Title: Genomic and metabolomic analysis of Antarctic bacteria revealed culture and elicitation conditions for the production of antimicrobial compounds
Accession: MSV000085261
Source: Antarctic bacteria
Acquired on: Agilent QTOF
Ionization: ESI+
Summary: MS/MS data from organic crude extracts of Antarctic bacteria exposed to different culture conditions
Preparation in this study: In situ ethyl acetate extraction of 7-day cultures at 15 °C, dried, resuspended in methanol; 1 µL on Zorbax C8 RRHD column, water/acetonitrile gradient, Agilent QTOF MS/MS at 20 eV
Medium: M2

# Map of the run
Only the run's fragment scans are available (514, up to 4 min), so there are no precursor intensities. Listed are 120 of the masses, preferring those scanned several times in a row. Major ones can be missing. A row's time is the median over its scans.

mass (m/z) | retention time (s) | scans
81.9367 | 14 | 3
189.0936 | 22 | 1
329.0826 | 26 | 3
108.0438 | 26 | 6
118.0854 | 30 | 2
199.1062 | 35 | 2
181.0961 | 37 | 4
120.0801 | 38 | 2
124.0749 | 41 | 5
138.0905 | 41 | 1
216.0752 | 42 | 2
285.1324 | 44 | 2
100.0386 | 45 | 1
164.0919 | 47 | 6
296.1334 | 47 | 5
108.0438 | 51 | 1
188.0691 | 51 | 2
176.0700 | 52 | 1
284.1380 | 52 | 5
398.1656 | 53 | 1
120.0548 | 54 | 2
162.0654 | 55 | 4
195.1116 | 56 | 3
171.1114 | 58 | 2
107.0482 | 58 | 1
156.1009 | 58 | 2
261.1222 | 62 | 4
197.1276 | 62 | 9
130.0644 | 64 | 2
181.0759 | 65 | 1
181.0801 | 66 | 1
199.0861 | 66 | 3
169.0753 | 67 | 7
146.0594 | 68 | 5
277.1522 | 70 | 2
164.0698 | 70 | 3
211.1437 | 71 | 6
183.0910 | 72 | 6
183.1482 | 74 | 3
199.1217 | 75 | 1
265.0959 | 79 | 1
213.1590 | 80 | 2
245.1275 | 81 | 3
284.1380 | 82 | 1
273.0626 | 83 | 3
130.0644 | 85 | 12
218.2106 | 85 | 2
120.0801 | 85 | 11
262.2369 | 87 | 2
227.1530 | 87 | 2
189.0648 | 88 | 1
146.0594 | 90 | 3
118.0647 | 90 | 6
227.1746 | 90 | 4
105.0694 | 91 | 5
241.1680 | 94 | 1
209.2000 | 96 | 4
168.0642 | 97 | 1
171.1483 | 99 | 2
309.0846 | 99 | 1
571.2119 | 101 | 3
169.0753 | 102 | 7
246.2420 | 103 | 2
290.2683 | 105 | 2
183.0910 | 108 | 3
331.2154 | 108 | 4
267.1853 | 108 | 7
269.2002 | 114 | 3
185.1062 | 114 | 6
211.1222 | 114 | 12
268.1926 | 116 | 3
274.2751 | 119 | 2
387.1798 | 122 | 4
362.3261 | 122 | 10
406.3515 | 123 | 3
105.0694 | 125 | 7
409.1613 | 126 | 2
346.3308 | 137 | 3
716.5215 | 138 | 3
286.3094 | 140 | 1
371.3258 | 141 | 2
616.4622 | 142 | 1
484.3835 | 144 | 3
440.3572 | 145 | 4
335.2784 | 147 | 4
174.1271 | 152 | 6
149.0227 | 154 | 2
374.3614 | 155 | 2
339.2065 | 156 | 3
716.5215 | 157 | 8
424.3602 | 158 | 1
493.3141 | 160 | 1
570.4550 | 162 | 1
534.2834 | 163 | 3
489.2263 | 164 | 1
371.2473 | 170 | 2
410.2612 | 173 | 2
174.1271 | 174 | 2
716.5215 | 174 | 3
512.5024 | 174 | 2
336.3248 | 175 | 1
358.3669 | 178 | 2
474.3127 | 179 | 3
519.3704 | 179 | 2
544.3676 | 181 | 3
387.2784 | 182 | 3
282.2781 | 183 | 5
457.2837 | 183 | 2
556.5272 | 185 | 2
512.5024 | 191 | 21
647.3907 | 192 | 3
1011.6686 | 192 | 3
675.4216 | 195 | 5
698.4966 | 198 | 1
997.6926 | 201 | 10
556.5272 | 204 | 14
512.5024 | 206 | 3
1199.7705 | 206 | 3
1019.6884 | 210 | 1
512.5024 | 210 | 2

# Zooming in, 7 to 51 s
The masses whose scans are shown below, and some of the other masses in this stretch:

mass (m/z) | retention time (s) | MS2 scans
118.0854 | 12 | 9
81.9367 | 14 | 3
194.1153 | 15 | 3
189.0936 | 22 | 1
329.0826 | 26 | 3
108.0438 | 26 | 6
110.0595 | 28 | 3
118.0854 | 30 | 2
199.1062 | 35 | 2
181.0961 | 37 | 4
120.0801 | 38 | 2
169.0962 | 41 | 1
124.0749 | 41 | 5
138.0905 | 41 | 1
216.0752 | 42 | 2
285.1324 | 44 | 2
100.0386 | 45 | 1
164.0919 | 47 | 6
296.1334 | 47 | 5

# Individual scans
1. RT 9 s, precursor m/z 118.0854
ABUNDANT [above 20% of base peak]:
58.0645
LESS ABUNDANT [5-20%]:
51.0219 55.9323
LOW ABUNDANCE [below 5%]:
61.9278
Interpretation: Tentative composition C5H12NO2+.
Peak assignments: 51.0219 C4H3+ | 58.0645 C3H8N+

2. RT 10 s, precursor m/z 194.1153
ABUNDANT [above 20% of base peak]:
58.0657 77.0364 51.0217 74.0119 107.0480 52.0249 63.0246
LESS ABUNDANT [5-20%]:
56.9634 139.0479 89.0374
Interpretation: Ion formula C11H16NO2+; adduct and structure open. This scan alone may not settle the call.
Peak assignments: 51.0217 C4H3+ | 58.0657 C3H8N+ | 89.0374 C7H5+ | 107.0480 C7H7O+

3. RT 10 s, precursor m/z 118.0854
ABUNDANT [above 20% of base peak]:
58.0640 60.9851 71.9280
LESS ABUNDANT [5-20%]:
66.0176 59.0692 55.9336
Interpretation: Ion formula C5H12NO2+; adduct and structure open. This scan alone may not settle the call. Much of the strong signal is not assigned to this ion.

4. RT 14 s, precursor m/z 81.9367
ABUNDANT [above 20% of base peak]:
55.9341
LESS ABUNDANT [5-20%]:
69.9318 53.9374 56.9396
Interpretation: Likely inorganic or metal-containing ion.

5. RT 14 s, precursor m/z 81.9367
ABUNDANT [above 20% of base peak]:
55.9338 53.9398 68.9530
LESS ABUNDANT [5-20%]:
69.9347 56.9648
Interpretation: Likely inorganic or metal-containing ion.

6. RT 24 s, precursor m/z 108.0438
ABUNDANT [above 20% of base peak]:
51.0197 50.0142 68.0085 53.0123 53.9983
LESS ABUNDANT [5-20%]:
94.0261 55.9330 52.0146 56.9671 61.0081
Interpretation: Tentative composition C6H6NO+. Much of the strong signal is not assigned to this ion.

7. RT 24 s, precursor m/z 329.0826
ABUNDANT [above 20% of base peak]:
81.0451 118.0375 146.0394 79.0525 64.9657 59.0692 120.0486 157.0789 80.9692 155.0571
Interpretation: Low-mass fragments fit 81.0451 C4H5N2+.

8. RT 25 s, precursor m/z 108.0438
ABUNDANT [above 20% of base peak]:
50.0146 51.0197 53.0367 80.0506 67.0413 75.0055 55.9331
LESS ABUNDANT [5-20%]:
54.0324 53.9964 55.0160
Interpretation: C6H6NO+; most likely C6H5NO as [M+H]+. No structure assigned.
Peak assignments: 53.9964 C2NO+ | 54.0324 C3H4N+ | 55.0160 C3H3O+ | 80.0506 C5H6N+

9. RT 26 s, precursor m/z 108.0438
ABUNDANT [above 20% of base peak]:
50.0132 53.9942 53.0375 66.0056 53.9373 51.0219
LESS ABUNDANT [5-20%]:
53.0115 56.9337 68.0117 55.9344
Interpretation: Ion formula C6H6NO+; adduct and structure open. This scan alone may not settle the call. Much of the strong signal is not assigned to this ion.

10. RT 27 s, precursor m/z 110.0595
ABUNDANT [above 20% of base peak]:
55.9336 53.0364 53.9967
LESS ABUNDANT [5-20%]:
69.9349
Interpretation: Ion formula C6H8NO+; adduct and structure open. This scan alone may not settle the call. Much of the strong signal is not assigned to this ion.

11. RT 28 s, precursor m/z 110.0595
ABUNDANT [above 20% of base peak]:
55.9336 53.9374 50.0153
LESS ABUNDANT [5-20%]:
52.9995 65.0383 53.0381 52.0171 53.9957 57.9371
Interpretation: Tentative composition C6H8NO+. Much of the strong signal is not assigned to this ion.

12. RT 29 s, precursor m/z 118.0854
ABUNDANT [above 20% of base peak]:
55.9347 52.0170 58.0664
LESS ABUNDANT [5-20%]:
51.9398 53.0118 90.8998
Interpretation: Tentative composition C5H12NO2+. Much of the strong signal is not assigned to this ion.

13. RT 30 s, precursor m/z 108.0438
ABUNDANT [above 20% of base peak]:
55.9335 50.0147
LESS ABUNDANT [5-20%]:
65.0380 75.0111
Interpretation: Tentative composition C6H6NO+. Much of the strong signal is not assigned to this ion.

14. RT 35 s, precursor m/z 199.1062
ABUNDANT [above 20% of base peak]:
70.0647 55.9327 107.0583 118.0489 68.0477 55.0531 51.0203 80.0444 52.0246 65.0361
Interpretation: Tentative composition C9H15N2O3+. This scan alone may not settle the call.
Peak assignments: 55.0531 C4H7+ | 68.0477 C4H6N+ | 70.0647 C4H8N+ | 118.0489 C4H8NO3+

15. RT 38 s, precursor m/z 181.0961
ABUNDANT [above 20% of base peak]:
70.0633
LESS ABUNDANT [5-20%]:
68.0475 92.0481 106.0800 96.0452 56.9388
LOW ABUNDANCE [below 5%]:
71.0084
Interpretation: Tentative composition C9H13N2O2+.
Peak assignments: 70.0633 C4H8N+ | 92.0481 C6H6N+ | 96.0452 C5H6NO+

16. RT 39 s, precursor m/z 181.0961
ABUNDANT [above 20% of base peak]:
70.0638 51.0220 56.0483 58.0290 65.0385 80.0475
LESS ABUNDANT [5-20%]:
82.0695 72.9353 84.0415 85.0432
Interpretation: Tentative composition C9H13N2O2+.
Peak assignments: 51.0220 C4H3+ | 56.0483 C3H6N+ | 58.0290 C2H4NO+ | 65.0385 C5H5+ | 70.0638 C4H8N+

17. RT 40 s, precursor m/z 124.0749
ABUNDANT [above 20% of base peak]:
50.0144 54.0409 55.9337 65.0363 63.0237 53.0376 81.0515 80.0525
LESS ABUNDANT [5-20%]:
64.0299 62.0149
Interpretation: Ion formula C7H10NO+; adduct and structure open.

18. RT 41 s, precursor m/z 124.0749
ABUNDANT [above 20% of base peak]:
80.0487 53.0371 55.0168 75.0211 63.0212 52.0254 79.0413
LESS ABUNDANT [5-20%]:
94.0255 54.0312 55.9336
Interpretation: C7H10NO+; most likely C7H9NO as [M+H]+. No structure assigned.
Possible structures for C7H9NO [M+H]+ (probability): 4-amino-2-methylphenol, Cc1cc(N)ccc1O 0.34 | 3-(3-methyloxetan-3-yl)prop-2-enenitrile, CC1(C=CC#N)COC1 0.06 | other 0.60
Peak assignments: 53.0371 C4H5+ | 55.0168 C3H3O+ | 63.0212 C5H3+ | 80.0487 C5H6N+

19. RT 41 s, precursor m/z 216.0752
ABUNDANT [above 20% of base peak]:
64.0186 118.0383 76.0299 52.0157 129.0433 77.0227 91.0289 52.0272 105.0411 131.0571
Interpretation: Tentative composition C11H10N3O2+. This scan alone may not settle the call.
Peak assignments: 64.0186 C4H2N+ | 91.0289 C5H3N2+ | 118.0383 C6H4N3+ | 129.0433 C8H5N2+

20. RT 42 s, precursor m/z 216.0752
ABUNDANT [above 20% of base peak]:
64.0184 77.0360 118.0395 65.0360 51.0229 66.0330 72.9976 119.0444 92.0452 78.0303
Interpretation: Tentative composition C11H10N3O2+. This scan alone may not settle the call.
Peak assignments: 51.0229 C4H3+ | 64.0184 C4H2N+ | 66.0330 C4H4N+ | 118.0395 C6H4N3+

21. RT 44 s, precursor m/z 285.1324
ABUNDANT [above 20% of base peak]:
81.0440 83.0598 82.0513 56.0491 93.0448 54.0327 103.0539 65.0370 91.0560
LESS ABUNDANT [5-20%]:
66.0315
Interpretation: Low-mass fragments fit 56.0491 C3H6N+, 54.0327 C3H4N+. Tentative formulas, best first: C15H17N4O2+ 0.12.

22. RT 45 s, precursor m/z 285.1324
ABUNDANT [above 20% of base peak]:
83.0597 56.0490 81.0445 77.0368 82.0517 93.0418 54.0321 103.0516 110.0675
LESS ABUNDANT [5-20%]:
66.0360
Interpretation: Low-mass fragments fit 81.0445 C4H5N2+, 56.0490 C3H6N+, 54.0321 C3H4N+.

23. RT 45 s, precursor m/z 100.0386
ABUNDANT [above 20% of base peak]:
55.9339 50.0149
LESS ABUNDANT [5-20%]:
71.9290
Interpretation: Ion formula C4H6NO2+; adduct and structure open. This scan alone may not settle the call. Much of the strong signal is not assigned to this ion.

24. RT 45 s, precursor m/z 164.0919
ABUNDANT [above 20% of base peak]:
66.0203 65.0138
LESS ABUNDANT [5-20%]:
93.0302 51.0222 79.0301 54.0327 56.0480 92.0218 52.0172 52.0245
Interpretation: [M+H]+ of C7H9N5, probably 6-dimethylaminopurine, CN(C)c1ncnc2nc[nH]c12.
Possible structures for C7H9N5 [M+H]+ (probability): 6-dimethylaminopurine, CN(C)c1ncnc2nc[nH]c12 0.84 | other 0.16
Peak assignments: 51.0222 C4H3+ | 52.0172 C3H2N+ | 54.0327 C3H4N+ | 56.0480 C3H6N+ | 65.0138 C3HN2+ | 79.0301 C4H3N2+

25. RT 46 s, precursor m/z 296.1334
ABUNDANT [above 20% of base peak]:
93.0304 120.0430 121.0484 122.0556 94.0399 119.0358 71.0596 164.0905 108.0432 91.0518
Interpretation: [M+H]+ of C12H17N5O4, probably N6,N6-Dimethyladenosine, CN(C)c1ncnc2c1ncn2C1OC(CO)C(O)C1O.
Possible structures for C12H17N5O4 [M+H]+ (probability): N6,N6-Dimethyladenosine, CN(C)c1ncnc2c1ncn2C1OC(CO)C(O)C1O 0.75 | other 0.25
Peak assignments: 71.0596 C3H7N2+ | 94.0399 C4H4N3+ | 108.0432 C6H6NO+ | 119.0358 C5H3N4+ | 120.0430 C7H6NO+ | 121.0484 C4H9O4+ | 164.0905 C6H14NO4+

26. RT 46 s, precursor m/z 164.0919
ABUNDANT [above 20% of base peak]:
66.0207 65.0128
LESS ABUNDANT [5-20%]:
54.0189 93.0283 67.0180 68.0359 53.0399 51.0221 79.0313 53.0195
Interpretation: [M+H]+ of C7H9N5; best candidate, uncertain: 6-dimethylaminopurine, CN(C)c1ncnc2nc[nH]c12.
Possible structures for C7H9N5 [M+H]+ (probability): 6-dimethylaminopurine, CN(C)c1ncnc2nc[nH]c12 0.66 | other 0.34
Peak assignments: 51.0221 C4H3+ | 53.0399 C4H5+ | 65.0128 C3HN2+

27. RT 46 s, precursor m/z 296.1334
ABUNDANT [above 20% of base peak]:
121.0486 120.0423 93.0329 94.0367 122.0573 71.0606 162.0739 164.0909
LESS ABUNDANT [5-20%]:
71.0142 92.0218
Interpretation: [M+H]+ of C12H17N5O4, probably N6,N6-Dimethyladenosine, CN(C)c1ncnc2c1ncn2C1OC(CO)C(O)C1O.
Possible structures for C12H17N5O4 [M+H]+ (probability): N6,N6-Dimethyladenosine, CN(C)c1ncnc2c1ncn2C1OC(CO)C(O)C1O 0.75 | other 0.25
Peak assignments: 71.0606 C3H7N2+ | 93.0329 C6H5O+ | 121.0486 C4H9O4+

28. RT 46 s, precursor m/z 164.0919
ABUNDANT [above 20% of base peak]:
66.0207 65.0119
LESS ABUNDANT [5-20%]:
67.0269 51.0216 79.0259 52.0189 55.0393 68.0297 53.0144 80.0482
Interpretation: [M+H]+ of C7H9N5, probably 6-dimethylaminopurine, CN(C)c1ncnc2nc[nH]c12.
Possible structures for C7H9N5 [M+H]+ (probability): 6-dimethylaminopurine, CN(C)c1ncnc2nc[nH]c12 0.84 | other 0.16
Peak assignments: 51.0216 C4H3+ | 52.0189 C3H2N+ | 53.0144 C2HN2+ | 65.0119 C3HN2+ | 80.0482 C5H6N+

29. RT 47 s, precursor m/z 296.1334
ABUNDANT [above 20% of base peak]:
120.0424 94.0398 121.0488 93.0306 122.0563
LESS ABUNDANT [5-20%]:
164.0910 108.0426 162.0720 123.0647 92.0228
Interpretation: [M+H]+ of C12H17N5O4, probably N6,N6-Dimethyladenosine, CN(C)c1ncnc2c1ncn2C1OC(CO)C(O)C1O.
Possible structures for C12H17N5O4 [M+H]+ (probability): N6,N6-Dimethyladenosine, CN(C)c1ncnc2c1ncn2C1OC(CO)C(O)C1O 0.75 | other 0.25
Peak assignments: 92.0228 C4H2N3+ | 94.0398 C4H4N3+ | 121.0488 C4H9O4+

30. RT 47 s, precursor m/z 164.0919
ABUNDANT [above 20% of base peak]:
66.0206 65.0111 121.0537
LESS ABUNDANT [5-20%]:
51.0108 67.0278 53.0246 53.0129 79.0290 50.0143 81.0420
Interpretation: [M+H]+ of C7H9N5, probably 6-dimethylaminopurine, CN(C)c1ncnc2nc[nH]c12.
Possible structures for C7H9N5 [M+H]+ (probability): 6-dimethylaminopurine, CN(C)c1ncnc2nc[nH]c12 0.84 | other 0.16
Peak assignments: 53.0129 C2HN2+ | 67.0278 C3H3N2+ | 79.0290 C4H3N2+

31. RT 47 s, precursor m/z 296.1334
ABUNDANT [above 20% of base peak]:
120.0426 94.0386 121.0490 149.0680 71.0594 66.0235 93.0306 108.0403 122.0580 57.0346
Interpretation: [M+H]+ of C12H17N5O4, probably N6,N6-Dimethyladenosine, CN(C)c1ncnc2c1ncn2C1OC(CO)C(O)C1O.
Possible structures for C12H17N5O4 [M+H]+ (probability): N6,N6-Dimethyladenosine, CN(C)c1ncnc2c1ncn2C1OC(CO)C(O)C1O 0.73 | other 0.27
Peak assignments: 57.0346 C3H5O+ | 71.0594 C3H7N2+ | 94.0386 C4H4N3+

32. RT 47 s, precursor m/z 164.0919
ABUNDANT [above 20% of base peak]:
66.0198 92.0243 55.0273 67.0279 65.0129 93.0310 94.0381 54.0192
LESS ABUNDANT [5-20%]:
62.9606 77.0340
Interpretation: [M+H]+ of C7H9N5, probably 6-dimethylaminopurine, CN(C)c1ncnc2nc[nH]c12.
Possible structures for C7H9N5 [M+H]+ (probability): 6-dimethylaminopurine, CN(C)c1ncnc2nc[nH]c12 0.82 | other 0.18
Peak assignments: 55.0273 C2H3N2+ | 65.0129 C3HN2+ | 67.0279 C3H3N2+ | 92.0243 C4H2N3+ | 94.0381 C4H4N3+

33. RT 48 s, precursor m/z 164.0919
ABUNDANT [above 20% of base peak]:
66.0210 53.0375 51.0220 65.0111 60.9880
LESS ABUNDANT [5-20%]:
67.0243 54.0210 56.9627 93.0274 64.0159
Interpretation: [M+H]+ of C7H9N5; best candidate, uncertain: 6-dimethylaminopurine, CN(C)c1ncnc2nc[nH]c12.
Possible structures for C7H9N5 [M+H]+ (probability): 6-dimethylaminopurine, CN(C)c1ncnc2nc[nH]c12 0.52 | other 0.48
Peak assignments: 51.0220 C4H3+ | 53.0375 C4H5+

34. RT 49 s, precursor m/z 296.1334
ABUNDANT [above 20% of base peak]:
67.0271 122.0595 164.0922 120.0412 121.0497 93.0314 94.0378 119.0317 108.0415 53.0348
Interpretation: Ion formula C12H18N5O4+; adduct and structure open.
Peak assignments: 122.0595 C7H8NO+ | 164.0922 C7H10N5+

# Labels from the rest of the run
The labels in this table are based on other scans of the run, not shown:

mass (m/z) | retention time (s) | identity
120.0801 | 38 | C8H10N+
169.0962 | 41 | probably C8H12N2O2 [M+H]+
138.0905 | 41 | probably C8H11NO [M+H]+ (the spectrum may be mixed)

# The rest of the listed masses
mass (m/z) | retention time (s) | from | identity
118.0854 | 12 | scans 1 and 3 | tentatively C5H12NO2+
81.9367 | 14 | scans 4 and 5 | probably an inorganic or metal-containing ion
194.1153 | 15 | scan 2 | probably C11H16NO2+
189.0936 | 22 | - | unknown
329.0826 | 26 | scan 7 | unknown
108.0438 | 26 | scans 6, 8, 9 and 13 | probably C6H5NO [M+H]+
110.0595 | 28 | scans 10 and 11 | probably C6H8NO+ (the spectrum may be mixed)
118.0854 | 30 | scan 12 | tentatively C5H12NO2+ (the spectrum may be mixed)
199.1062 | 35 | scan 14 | tentatively C9H15N2O3+
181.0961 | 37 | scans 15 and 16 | tentatively C9H13N2O2+
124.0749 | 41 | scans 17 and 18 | probably C7H9NO [M+H]+
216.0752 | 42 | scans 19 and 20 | tentatively C11H10N3O2+
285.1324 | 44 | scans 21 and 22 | unknown
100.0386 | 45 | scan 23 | probably C4H6NO2+ (the spectrum may be mixed)
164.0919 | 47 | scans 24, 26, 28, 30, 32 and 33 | likely 6-dimethylaminopurine, C7H9N5 [M+H]+
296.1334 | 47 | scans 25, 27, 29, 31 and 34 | likely N6,N6-Dimethyladenosine, C12H17N5O4 [M+H]+